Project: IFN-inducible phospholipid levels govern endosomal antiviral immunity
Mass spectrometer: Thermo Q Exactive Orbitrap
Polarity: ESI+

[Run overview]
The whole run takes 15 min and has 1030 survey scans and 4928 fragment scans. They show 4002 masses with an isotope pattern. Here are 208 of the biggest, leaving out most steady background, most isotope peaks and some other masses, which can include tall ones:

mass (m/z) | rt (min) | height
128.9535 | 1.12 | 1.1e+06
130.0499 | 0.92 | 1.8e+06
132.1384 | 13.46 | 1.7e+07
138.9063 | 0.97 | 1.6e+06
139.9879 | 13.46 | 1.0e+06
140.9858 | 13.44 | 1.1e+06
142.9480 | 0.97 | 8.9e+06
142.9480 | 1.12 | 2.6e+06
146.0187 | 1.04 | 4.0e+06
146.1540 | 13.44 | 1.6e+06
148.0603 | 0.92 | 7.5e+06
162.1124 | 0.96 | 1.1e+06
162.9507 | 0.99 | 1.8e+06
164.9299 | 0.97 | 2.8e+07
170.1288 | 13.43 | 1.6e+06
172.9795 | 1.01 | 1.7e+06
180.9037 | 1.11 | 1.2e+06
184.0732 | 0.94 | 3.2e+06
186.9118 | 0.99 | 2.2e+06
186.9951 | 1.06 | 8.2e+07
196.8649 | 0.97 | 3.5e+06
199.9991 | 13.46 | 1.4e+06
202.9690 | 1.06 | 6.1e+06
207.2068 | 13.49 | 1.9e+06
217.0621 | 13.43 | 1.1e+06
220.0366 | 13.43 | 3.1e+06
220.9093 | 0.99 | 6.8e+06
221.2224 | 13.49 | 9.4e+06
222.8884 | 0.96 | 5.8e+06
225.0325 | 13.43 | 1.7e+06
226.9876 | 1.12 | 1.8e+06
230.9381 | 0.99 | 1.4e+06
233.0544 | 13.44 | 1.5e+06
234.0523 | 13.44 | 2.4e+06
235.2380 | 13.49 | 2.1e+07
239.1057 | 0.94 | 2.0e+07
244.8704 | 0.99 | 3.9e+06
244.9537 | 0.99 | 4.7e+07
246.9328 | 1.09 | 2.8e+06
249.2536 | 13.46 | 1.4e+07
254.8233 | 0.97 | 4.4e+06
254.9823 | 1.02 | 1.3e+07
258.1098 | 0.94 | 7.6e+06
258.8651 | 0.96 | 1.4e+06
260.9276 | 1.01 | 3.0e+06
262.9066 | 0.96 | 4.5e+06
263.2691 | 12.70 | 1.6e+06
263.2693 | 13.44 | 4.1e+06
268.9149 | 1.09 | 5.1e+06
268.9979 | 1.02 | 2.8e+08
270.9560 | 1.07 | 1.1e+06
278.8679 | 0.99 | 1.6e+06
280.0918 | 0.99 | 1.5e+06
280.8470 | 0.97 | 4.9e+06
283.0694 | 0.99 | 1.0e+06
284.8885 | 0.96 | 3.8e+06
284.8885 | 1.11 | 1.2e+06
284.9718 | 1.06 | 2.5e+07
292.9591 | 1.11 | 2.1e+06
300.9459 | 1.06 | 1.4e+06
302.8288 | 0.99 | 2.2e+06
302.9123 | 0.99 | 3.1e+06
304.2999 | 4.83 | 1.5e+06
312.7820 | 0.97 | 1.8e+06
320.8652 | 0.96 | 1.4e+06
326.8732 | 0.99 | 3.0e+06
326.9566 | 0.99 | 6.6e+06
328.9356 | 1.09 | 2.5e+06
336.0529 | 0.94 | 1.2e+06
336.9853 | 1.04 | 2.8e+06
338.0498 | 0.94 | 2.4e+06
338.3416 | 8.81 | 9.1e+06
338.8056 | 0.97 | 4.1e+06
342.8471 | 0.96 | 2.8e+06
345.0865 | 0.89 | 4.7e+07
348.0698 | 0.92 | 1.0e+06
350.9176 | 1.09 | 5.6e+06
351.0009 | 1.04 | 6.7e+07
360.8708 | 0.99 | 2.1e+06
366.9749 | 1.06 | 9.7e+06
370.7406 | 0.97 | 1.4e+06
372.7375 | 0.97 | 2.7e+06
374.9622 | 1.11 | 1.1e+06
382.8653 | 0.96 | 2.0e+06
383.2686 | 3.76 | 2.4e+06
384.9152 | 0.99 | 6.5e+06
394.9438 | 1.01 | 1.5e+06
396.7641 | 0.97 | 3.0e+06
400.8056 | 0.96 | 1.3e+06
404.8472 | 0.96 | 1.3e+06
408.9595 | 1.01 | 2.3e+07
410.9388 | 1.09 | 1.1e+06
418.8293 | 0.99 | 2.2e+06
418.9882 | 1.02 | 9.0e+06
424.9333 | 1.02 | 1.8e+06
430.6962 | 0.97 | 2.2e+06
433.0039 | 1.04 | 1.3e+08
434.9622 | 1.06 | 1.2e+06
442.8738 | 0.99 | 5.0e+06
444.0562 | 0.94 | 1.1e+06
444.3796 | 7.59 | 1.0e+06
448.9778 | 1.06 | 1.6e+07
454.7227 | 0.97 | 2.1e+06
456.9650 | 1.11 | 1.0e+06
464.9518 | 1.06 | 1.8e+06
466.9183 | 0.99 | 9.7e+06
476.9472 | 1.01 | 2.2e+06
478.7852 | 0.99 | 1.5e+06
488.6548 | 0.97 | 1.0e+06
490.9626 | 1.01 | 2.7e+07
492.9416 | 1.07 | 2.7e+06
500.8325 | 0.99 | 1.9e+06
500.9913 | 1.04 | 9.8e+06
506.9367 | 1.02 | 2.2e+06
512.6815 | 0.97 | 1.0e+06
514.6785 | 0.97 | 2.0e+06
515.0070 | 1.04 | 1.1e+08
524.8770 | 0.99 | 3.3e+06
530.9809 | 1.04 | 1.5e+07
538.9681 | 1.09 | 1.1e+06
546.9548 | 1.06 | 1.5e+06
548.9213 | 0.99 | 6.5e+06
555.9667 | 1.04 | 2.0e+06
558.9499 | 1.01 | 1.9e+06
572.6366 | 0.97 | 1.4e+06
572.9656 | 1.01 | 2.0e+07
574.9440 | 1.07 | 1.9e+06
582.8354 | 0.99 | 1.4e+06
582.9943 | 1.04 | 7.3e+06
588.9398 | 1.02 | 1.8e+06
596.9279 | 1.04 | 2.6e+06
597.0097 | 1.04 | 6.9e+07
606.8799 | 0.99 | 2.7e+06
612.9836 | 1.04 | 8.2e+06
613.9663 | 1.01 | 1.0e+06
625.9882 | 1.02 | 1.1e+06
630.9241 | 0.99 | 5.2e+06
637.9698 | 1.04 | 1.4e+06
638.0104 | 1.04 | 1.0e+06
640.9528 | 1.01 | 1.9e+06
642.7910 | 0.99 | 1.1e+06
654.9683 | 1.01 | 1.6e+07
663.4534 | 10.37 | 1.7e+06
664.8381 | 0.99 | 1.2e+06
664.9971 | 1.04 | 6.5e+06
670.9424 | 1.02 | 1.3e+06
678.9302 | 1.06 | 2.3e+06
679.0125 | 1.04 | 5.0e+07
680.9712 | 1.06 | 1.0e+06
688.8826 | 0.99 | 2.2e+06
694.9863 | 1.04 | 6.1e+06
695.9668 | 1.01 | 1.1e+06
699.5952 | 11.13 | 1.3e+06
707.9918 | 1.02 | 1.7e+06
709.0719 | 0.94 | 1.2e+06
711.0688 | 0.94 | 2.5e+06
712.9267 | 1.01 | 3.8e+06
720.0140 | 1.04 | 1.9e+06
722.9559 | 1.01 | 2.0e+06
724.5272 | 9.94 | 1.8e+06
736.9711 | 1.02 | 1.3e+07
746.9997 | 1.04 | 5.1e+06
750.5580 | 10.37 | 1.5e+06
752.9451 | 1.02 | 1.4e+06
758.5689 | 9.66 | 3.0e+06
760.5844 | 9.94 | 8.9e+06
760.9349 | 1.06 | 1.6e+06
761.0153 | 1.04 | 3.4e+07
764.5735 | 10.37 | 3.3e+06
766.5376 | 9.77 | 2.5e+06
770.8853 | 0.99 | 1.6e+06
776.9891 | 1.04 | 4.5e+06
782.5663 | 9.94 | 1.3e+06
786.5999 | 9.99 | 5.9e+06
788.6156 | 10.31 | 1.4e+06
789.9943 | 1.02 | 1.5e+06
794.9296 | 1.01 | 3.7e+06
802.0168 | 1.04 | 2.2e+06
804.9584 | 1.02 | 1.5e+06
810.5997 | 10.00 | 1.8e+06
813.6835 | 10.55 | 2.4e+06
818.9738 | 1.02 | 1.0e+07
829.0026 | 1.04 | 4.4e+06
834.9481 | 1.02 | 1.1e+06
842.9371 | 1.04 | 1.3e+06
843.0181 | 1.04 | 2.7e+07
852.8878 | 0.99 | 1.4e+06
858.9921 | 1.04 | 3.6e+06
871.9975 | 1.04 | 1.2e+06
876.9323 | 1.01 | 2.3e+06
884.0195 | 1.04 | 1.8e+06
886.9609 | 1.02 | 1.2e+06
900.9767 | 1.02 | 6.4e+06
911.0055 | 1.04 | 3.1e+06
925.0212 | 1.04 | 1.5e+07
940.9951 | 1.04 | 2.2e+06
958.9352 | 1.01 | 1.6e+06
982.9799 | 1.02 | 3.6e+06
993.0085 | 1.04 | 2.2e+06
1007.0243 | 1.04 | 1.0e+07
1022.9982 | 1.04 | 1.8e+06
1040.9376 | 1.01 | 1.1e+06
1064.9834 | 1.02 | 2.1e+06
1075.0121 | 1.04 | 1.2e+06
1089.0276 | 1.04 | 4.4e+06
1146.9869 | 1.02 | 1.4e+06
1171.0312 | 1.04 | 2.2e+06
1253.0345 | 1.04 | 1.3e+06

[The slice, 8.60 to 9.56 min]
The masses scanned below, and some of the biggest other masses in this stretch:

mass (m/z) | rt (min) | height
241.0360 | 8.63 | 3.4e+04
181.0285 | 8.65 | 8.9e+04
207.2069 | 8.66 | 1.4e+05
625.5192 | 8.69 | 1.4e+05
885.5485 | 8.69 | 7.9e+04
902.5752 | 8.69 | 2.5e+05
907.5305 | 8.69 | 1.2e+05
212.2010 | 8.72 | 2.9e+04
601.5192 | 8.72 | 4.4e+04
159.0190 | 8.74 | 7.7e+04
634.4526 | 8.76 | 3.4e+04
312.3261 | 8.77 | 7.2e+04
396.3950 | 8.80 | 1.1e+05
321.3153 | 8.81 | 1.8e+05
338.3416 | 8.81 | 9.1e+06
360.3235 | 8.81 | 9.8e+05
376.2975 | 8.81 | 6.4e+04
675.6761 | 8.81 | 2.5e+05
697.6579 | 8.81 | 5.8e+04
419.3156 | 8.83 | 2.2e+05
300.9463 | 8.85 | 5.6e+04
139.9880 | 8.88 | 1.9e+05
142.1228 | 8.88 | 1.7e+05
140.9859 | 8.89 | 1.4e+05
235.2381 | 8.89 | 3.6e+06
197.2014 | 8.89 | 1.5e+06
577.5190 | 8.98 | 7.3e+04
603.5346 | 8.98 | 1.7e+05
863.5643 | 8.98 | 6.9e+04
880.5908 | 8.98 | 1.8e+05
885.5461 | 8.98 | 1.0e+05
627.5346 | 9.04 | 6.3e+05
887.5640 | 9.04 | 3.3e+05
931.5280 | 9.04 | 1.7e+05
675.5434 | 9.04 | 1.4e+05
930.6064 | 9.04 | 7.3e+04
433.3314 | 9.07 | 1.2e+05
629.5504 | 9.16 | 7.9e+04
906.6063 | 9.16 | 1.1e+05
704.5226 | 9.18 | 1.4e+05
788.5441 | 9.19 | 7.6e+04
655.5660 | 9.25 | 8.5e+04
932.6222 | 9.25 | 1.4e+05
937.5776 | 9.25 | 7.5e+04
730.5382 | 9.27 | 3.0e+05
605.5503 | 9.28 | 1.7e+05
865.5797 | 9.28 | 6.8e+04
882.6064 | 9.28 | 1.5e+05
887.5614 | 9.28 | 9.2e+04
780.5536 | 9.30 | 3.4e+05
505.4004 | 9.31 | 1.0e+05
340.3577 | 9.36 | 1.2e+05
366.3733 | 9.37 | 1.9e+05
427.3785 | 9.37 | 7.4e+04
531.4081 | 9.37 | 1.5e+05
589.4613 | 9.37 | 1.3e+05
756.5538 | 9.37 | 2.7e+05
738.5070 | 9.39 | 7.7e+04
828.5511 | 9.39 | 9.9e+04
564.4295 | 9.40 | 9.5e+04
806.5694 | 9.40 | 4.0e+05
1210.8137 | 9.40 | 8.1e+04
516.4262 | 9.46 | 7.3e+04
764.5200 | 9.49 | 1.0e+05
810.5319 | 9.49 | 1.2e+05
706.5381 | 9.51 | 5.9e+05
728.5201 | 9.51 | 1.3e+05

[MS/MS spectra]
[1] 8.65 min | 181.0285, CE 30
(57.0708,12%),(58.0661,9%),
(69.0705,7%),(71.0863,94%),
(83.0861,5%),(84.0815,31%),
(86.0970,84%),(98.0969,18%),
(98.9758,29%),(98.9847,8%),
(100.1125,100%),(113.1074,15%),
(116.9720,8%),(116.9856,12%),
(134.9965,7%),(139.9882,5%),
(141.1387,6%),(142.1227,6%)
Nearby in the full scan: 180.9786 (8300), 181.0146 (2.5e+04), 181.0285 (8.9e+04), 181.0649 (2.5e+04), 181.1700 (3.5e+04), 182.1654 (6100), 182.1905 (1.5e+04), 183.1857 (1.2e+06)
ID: Fragments with one fitting formula: 69.0705 C5H9+. No confident formula. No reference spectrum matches. The spectrum may be mixed.

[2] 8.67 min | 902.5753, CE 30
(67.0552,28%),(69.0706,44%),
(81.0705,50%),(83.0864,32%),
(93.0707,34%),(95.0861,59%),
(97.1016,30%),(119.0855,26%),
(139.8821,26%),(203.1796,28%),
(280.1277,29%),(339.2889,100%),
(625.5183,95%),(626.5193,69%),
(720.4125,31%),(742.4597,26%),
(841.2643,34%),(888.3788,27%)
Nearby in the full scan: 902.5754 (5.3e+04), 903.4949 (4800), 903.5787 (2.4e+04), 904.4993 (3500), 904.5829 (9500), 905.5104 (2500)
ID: The ion is C47H85NO13P+. Estimated probability 0.96. Likely class: Glycerophospholipids.
Annotated peaks: 67.0552 = C5H7+; 69.0706 = C5H9+; 81.0705 = C6H9+; 83.0864 = C6H11+; 93.0707 = C7H9+; 95.0861 = C7H11+; 97.1016 = C7H13+; 119.0855 = C9H11+; 203.1796 = C15H23+; 625.5183 = C34H74O7P+; 626.5193 = C40H68NO4+; 720.4125 = C35H63NO12P+

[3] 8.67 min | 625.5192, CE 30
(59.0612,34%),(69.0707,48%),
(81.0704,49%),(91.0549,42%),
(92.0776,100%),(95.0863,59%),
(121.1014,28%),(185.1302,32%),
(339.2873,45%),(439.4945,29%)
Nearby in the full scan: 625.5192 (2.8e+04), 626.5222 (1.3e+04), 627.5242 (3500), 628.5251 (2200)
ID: Comes out with scan 2, which has this ion among its fragments, so it may be a piece formed before the scan. From this scan alone: The ion is C41H69O4+. This scan alone may not settle the call.

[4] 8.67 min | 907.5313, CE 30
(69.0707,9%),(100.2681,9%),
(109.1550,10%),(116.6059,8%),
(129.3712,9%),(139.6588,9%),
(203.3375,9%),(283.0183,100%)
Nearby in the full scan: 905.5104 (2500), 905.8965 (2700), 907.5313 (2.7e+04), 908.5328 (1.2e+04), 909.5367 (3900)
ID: The ion is C47H81NaO13P+. This ion alone may not settle the call.

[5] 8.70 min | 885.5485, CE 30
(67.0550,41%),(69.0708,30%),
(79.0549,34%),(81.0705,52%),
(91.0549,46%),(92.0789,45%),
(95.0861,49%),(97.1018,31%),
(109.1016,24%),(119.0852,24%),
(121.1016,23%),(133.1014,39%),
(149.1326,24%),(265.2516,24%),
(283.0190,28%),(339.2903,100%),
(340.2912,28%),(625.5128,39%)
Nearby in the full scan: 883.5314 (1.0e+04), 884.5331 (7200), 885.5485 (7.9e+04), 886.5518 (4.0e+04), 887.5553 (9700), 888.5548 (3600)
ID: Comes out with scan 4, and together they fit one molecule, C47H81O13P, as [M+Na]+ there and [M+H]+ here. That would make the ion C47H82O13P+.
Annotated peaks: 67.0550 = C5H7+; 69.0708 = C5H9+; 79.0549 = C6H7+; 81.0705 = C6H9+; 91.0549 = C7H7+; 95.0861 = C7H11+; 97.1018 = C7H13+; 109.1016 = C8H13+; 119.0852 = C9H11+; 121.1016 = C9H13+; 133.1014 = C10H13+; 149.1326 = C11H17+; 339.2903 = C21H39O3+

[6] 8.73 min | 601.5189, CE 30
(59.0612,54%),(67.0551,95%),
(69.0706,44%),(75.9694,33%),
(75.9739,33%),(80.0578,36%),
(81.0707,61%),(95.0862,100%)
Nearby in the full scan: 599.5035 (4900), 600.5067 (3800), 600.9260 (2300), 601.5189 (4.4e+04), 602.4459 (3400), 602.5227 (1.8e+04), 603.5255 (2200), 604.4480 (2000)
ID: Tentative composition C39H69O4+. Estimated probability 0.74.
Annotated peaks: 67.0551 = C5H7+; 69.0706 = C5H9+; 81.0707 = C6H9+; 95.0862 = C7H11+

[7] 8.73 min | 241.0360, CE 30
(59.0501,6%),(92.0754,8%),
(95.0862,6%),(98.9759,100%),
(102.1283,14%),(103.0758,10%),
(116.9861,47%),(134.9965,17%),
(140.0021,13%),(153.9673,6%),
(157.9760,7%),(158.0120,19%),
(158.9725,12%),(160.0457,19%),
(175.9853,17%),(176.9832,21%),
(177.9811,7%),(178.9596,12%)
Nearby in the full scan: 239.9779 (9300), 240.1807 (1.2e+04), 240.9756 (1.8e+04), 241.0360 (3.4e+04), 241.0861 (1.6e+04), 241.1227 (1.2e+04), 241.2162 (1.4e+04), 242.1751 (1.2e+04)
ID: No confident formula. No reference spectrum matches. The spectrum may be mixed.

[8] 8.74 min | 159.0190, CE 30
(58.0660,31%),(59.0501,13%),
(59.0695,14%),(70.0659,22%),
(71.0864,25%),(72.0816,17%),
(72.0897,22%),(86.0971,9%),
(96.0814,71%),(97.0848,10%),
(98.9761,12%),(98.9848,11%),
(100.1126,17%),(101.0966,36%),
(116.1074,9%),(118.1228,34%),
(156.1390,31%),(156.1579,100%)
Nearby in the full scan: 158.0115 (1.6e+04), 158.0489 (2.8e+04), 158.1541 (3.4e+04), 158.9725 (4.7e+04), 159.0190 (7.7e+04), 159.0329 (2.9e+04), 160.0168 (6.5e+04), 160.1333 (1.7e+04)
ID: No confident formula. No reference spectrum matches. The spectrum may be mixed.

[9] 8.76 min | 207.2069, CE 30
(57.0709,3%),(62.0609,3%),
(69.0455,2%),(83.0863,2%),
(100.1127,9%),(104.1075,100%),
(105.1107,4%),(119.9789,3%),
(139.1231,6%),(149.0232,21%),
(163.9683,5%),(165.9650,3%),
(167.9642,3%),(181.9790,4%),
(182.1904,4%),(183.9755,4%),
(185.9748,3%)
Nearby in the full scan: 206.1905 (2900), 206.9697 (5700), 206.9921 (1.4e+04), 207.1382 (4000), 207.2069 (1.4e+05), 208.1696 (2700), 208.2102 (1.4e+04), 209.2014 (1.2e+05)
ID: The ion at 104.1075 would be the monomer if this is a proton-bound dimer. Fragments with one fitting formula: 104.1075 C5H14NO+. No confident formula. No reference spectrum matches.

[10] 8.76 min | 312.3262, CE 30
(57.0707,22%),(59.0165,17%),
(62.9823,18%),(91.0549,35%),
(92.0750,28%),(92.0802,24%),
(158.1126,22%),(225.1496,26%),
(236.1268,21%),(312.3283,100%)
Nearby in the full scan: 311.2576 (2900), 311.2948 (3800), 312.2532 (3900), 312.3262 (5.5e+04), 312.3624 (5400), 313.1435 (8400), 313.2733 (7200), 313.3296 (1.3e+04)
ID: Tentative composition C20H42NO+.

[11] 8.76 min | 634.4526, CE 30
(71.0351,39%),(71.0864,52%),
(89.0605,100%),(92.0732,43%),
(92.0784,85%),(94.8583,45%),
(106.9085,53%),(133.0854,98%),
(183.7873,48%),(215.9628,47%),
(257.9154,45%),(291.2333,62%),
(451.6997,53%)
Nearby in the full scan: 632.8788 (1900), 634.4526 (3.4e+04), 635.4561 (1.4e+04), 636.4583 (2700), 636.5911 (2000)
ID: Tentatively Nonoxynol-9, CCCCCCCCCc1ccc(OCCOCCOCCOCCOCCOCCOCCOCCOCCO)cc1 (C33H60O10, [M+NH4]+). Much of the strong signal is not assigned to this ion.

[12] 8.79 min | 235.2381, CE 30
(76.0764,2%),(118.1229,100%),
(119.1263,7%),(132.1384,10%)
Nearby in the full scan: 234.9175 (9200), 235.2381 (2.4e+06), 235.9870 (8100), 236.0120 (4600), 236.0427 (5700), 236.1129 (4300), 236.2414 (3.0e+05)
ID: Tentative composition C12H31N2O2+. This spectrum alone may not be enough to confirm it. Estimated probability 0.67.
Annotated peaks: 118.1229 = C6H16NO+; 132.1384 = C7H18NO+

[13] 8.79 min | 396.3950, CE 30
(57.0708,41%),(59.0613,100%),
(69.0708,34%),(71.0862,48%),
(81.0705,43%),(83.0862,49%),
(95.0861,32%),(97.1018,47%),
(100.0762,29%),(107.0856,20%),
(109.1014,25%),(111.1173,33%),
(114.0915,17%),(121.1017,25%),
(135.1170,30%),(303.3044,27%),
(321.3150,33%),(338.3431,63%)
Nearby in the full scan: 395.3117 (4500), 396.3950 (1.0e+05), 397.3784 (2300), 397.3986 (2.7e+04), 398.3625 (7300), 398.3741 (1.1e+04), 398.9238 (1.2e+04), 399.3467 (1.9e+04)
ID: Fragments with one fitting formula: 135.1170 C10H15+, 121.1017 C9H13+, 114.0915 C6H12NO+, 111.1173 C8H15+, 109.1014 C8H13+, 107.0856 C8H11+, 100.0762 C5H10NO+, 97.1018 C7H13+, 95.0861 C7H11+, 83.0862 C6H11+, 81.0705 C6H9+, 71.0862 C5H11+, 69.0708 C5H9+. No confident formula. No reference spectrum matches.

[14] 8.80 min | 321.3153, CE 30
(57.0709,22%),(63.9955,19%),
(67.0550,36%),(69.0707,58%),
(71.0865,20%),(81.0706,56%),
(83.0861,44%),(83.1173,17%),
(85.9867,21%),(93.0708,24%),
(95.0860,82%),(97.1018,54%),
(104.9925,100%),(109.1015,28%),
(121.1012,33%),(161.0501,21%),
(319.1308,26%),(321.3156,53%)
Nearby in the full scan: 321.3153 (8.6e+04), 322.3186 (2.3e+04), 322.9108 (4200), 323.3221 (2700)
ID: The ion is C22H41O+. This scan alone may not settle the call. Estimated probability 0.98.
Annotated peaks: 57.0709 = C4H9+; 67.0550 = C5H7+; 69.0707 = C5H9+; 71.0865 = C5H11+; 81.0706 = C6H9+; 83.0861 = C6H11+; 93.0708 = C7H9+; 95.0860 = C7H11+; 97.1018 = C7H13+; 109.1015 = C8H13+; 121.1012 = C9H13+; 321.3156 = precursor

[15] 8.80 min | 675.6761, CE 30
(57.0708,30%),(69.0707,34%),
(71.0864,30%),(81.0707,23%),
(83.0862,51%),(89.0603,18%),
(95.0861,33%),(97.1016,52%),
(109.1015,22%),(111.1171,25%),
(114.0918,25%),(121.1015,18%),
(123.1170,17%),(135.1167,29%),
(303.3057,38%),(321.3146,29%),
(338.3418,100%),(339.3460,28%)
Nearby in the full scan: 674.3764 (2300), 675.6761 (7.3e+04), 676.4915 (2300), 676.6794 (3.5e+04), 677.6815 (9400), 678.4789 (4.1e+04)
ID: The ion is C44H87N2O2+. Estimated probability 0.99. Likely class: Fatty Acyls.
Annotated peaks: 57.0708 = C4H9+; 69.0707 = C5H9+; 71.0864 = C5H11+; 81.0707 = C6H9+; 83.0862 = C6H11+; 95.0861 = C7H11+; 97.1016 = C7H13+; 109.1015 = C8H13+; 111.1171 = C8H15+; 114.0918 = C6H12NO+; 121.1015 = C9H13+; 123.1170 = C9H15+; 135.1167 = C10H15+; 303.3057 = C22H39+

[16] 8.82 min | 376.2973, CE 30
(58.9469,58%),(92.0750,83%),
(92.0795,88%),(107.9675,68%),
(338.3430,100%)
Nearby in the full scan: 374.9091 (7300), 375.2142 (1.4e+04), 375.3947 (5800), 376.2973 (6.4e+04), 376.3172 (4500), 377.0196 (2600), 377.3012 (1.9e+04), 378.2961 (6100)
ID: The ion is C22H43KNO+. This ion alone may not settle the call. Much of the strong signal is not assigned to this ion.

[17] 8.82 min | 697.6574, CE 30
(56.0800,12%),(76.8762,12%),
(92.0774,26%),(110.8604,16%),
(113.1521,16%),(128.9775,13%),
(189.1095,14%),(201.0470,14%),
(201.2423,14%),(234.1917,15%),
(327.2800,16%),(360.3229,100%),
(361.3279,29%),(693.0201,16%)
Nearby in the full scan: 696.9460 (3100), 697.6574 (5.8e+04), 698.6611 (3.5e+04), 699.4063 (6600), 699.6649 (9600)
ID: Appears at about the same time as scan 16, and together they fit one molecule, C22H43NO, as [M+K]+ there and [2M+Na]+ here. So this ion is probably C44H86N2NaO2+.

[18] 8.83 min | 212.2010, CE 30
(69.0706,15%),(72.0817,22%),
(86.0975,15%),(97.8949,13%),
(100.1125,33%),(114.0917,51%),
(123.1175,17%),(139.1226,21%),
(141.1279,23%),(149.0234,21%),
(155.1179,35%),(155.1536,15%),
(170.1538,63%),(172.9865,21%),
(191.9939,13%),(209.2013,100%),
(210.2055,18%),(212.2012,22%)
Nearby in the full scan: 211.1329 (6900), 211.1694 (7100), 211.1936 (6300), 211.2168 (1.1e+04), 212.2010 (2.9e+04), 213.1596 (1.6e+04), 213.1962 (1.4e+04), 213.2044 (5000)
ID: C13H26NO+; most likely C13H25NO as [M+H]+. No structure assigned. Much of the strong signal is not assigned to this ion.

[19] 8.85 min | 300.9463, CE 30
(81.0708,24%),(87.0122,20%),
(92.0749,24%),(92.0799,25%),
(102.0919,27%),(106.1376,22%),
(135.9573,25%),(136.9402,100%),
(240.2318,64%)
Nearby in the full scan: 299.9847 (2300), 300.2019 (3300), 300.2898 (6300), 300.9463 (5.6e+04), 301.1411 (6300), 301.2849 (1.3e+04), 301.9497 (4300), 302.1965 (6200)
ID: Fragments with one fitting formula: 81.0708 C6H9+. No confident formula. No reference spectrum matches.

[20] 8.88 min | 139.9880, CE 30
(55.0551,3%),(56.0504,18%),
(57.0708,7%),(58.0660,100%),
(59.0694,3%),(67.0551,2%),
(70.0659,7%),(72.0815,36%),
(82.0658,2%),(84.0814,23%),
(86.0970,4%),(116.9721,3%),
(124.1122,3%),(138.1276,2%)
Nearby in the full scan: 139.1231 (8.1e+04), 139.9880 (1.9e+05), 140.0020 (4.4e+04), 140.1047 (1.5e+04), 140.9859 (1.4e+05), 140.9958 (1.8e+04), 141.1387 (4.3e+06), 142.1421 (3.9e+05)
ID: No confident formula. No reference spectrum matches.

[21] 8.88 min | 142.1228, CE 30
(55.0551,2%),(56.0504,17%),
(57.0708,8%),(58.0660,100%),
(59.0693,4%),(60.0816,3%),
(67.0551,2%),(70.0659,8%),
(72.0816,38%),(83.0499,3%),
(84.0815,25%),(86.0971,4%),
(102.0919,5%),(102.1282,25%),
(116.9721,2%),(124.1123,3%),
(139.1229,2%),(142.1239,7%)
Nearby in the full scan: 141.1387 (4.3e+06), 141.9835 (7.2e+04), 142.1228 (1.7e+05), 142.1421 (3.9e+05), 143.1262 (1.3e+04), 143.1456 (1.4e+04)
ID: C8H16NO+; most likely C8H15NO as [M+H]+. No structure assigned. Estimated probability 0.80. The spectrum may be mixed.
Annotated peaks: 56.0504 = C3H6N+ (C5H10O lost); 57.0708 = C4H9+ (C4H7NO lost); 58.0660 = C3H8N+ (C5H8O lost); 70.0659 = C4H8N+ (C4H8O lost); 72.0816 = C4H10N+ (C4H6O lost); 84.0815 = C5H10N+ (C3H6O lost); 86.0971 = C5H12N+ (C3H4O lost); 102.0919 = C5H12NO+ (C3H4 lost); 142.1239 = precursor

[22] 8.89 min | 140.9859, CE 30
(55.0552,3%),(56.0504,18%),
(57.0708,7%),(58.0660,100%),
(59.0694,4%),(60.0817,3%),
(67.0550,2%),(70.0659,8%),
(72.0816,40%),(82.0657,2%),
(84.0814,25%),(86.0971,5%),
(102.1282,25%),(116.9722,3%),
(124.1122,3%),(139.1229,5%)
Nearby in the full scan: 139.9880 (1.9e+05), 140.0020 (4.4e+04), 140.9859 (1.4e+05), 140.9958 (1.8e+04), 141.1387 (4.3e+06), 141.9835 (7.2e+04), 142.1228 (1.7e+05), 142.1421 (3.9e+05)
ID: No confident formula. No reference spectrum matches. The spectrum may be mixed.

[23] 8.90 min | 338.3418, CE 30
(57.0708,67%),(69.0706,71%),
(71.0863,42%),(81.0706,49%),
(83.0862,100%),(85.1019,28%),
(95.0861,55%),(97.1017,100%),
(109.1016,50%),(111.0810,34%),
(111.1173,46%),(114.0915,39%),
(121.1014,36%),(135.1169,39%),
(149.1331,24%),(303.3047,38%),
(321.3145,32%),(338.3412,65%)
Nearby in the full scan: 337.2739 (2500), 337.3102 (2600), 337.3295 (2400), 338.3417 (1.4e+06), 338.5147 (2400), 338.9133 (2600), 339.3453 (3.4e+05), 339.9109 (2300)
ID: Elutes with scan 16, and the two masses fit one molecule, C22H43NO, as [M+K]+ there and [M+H]+ here. Lipid FA 22:1 amide (C22H43NO, [M+H]+), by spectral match.
Annotated peaks: 57.0708 = C4H9+; 69.0706 = C5H9+; 71.0863 = C5H11+; 81.0706 = C6H9+; 83.0862 = C6H11+; 85.1019 = C6H13+; 95.0861 = C7H11+; 97.1017 = C7H13+; 109.1016 = C8H13+; 111.0810 = C7H11O+; 111.1173 = C8H15+; 114.0915 = C6H12NO+; 121.1014 = C9H13+; 135.1169 = C10H15+; 149.1331 = C11H17+; 338.3412 = precursor

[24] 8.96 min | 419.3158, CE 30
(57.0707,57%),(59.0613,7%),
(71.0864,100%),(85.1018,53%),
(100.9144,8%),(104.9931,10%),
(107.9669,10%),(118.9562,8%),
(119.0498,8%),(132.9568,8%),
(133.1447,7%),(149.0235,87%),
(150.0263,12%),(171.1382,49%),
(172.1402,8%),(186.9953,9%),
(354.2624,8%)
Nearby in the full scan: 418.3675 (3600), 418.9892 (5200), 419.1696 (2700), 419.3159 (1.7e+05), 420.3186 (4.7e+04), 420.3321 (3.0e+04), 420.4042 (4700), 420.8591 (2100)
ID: Tentative formulas, best first: C26H43O4+ 0.90. The first would be C26H42O4 as [M+H]+. Under C26H43O4+: fragments: 171.1382 C10H19O2+, 149.0235 C8H5O3+, 119.0498 C8H7O+, 85.1018 C6H13+, 71.0864 C5H11+, 57.0707 C4H9+. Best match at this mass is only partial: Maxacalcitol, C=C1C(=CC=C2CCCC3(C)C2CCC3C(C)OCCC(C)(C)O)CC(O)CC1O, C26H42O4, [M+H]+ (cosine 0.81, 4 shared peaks).

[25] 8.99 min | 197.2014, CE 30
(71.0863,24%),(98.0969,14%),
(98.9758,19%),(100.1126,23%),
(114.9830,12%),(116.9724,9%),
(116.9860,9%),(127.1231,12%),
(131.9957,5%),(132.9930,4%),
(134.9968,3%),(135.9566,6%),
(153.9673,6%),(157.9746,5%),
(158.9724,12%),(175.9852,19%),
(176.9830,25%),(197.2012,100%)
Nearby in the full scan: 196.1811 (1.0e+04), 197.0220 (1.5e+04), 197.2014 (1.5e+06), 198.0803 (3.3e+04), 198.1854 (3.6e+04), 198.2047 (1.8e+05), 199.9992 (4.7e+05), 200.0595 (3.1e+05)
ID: Tentative composition C12H25N2+. This spectrum alone may not be enough to confirm it.

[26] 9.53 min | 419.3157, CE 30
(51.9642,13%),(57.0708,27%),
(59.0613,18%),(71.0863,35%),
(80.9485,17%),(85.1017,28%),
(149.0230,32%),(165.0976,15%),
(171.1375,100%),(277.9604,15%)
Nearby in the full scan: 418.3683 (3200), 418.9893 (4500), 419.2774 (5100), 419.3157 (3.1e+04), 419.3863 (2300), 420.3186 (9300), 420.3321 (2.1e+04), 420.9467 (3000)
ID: The ion is C26H43O4+. This scan alone may not settle the call.

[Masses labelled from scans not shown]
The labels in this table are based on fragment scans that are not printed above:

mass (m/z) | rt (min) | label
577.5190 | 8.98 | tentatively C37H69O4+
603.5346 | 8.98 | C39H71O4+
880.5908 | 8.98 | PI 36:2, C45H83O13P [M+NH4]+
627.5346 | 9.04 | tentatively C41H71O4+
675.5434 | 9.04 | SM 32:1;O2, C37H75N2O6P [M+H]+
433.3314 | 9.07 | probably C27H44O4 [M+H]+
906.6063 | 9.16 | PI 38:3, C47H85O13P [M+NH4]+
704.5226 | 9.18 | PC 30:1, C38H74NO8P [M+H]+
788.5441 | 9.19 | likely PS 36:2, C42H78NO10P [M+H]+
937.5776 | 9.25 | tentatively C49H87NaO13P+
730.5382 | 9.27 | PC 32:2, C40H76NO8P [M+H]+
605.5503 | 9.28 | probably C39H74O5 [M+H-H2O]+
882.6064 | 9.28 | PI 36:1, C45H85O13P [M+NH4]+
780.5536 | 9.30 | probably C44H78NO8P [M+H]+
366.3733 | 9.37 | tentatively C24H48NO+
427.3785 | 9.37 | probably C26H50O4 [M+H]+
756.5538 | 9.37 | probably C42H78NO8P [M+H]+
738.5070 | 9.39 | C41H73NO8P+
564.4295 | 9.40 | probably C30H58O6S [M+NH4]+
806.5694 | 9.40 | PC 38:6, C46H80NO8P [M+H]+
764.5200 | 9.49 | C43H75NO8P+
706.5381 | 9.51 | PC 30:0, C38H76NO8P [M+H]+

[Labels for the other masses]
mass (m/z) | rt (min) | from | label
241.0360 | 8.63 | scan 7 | not assigned
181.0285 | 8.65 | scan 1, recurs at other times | not assigned (perhaps background, or a peak's tail)
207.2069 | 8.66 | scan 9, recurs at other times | not assigned (perhaps background, or a peak's tail)
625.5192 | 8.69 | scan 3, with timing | C41H69O4+, probably an in-source fragment of the molecule that gives 902.5752 (C47H85NO13P+)
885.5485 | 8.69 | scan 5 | probably C47H81O13P [M+H]+
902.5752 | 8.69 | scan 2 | C47H85NO13P+
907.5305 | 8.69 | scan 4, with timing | probably [M+Na]+ of the molecule that gives 885.5485 (C47H81O13P)
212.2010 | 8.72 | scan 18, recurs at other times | probably C13H25NO [M+H]+ (the spectrum may be mixed) (perhaps background, or a peak's tail)
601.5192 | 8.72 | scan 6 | tentatively C39H69O4+
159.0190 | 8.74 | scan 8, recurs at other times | not assigned (perhaps background, or a peak's tail)
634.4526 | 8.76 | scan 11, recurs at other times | tentatively Nonoxynol-9, C33H60O10 [M+NH4]+ (the spectrum may be mixed), usually a lab contaminant (perhaps background, or a peak's tail)
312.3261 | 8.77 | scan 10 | tentatively C20H42NO+
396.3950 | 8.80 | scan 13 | not assigned
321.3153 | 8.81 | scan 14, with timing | probably [M+H-NH3]+ of the molecule that gives 338.3416 (putatively FA 22:1 amide), usually a lab contaminant
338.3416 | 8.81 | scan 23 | putatively FA 22:1 amide, C22H43NO [M+H]+, usually a lab contaminant
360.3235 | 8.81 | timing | probably [M+Na]+ of the molecule that gives 338.3416 (putatively FA 22:1 amide), usually a lab contaminant
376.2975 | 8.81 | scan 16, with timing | probably [M+K]+ of the molecule that gives 338.3416 (putatively FA 22:1 amide), usually a lab contaminant
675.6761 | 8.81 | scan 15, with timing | probably [2M+H]+ of the molecule that gives 338.3416 (putatively FA 22:1 amide), usually a lab contaminant
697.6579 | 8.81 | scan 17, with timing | probably [2M+Na]+ of the molecule that gives 338.3416 (putatively FA 22:1 amide), usually a lab contaminant
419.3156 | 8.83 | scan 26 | probably C26H43O4+
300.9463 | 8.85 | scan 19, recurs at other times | not assigned (perhaps background, or a peak's tail)
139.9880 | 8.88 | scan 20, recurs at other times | not assigned (perhaps background, or a peak's tail)
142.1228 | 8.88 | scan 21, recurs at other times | probably C8H15NO [M+H]+ (the spectrum may be mixed) (perhaps background, or a peak's tail)
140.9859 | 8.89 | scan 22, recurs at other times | not assigned (perhaps background, or a peak's tail)
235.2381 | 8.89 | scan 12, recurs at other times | tentatively C12H31N2O2+ (perhaps background, or a peak's tail)
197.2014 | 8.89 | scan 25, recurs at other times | tentatively C12H25N2+ (perhaps background, or a peak's tail)
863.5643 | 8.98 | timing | probably [M+H]+ of the molecule that gives 880.5908 (PI 36:2)
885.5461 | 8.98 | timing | probably [M+Na]+ of the molecule that gives 880.5908 (PI 36:2)
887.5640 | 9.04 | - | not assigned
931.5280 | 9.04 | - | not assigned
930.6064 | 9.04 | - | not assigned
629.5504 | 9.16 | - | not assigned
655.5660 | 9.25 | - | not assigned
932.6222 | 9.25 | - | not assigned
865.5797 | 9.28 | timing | probably [M+H]+ of the molecule that gives 882.6064 (PI 36:1)
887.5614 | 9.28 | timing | probably [M+Na]+ of the molecule that gives 882.6064 (PI 36:1)
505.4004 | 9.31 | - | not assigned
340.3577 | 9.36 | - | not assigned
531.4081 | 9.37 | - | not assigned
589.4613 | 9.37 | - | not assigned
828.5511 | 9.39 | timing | probably [M+Na]+ of the molecule that gives 806.5694 (PC 38:6)
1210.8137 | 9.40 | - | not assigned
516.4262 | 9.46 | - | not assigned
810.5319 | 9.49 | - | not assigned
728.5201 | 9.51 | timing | probably [M+Na]+ of the molecule that gives 706.5381 (PC 30:0)

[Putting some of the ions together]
- At 8.69 min, 2 masses probably come from one molecule, C47H81O13P: 885.5485 [M+H]+ and 907.5305 [M+Na]+.
- At 8.81 min, 6 masses probably come from one molecule, putatively FA 22:1 amide (C22H43NO), usually a lab contaminant: 338.3416 [M+H]+, 360.3235 [M+Na]+, 376.2975 [M+K]+, 675.6761 [2M+H]+, 697.6579 [2M+Na]+ and 321.3153 [M+H-NH3]+.
- At 8.98 min, 3 masses probably come from one molecule, PI 36:2 (C45H83O13P): 880.5908 [M+NH4]+, 863.5643 [M+H]+ and 885.5461 [M+Na]+.
- At 9.28 min, 3 masses probably come from one molecule, PI 36:1 (C45H85O13P): 882.6064 [M+NH4]+, 865.5797 [M+H]+ and 887.5614 [M+Na]+.
- At 9.40 min, 2 masses probably come from one molecule, PC 38:6 (C46H80NO8P): 806.5694 [M+H]+ and 828.5511 [M+Na]+.
- At 9.51 min, 2 masses probably come from one molecule, PC 30:0 (C38H76NO8P): 706.5381 [M+H]+ and 728.5201 [M+Na]+.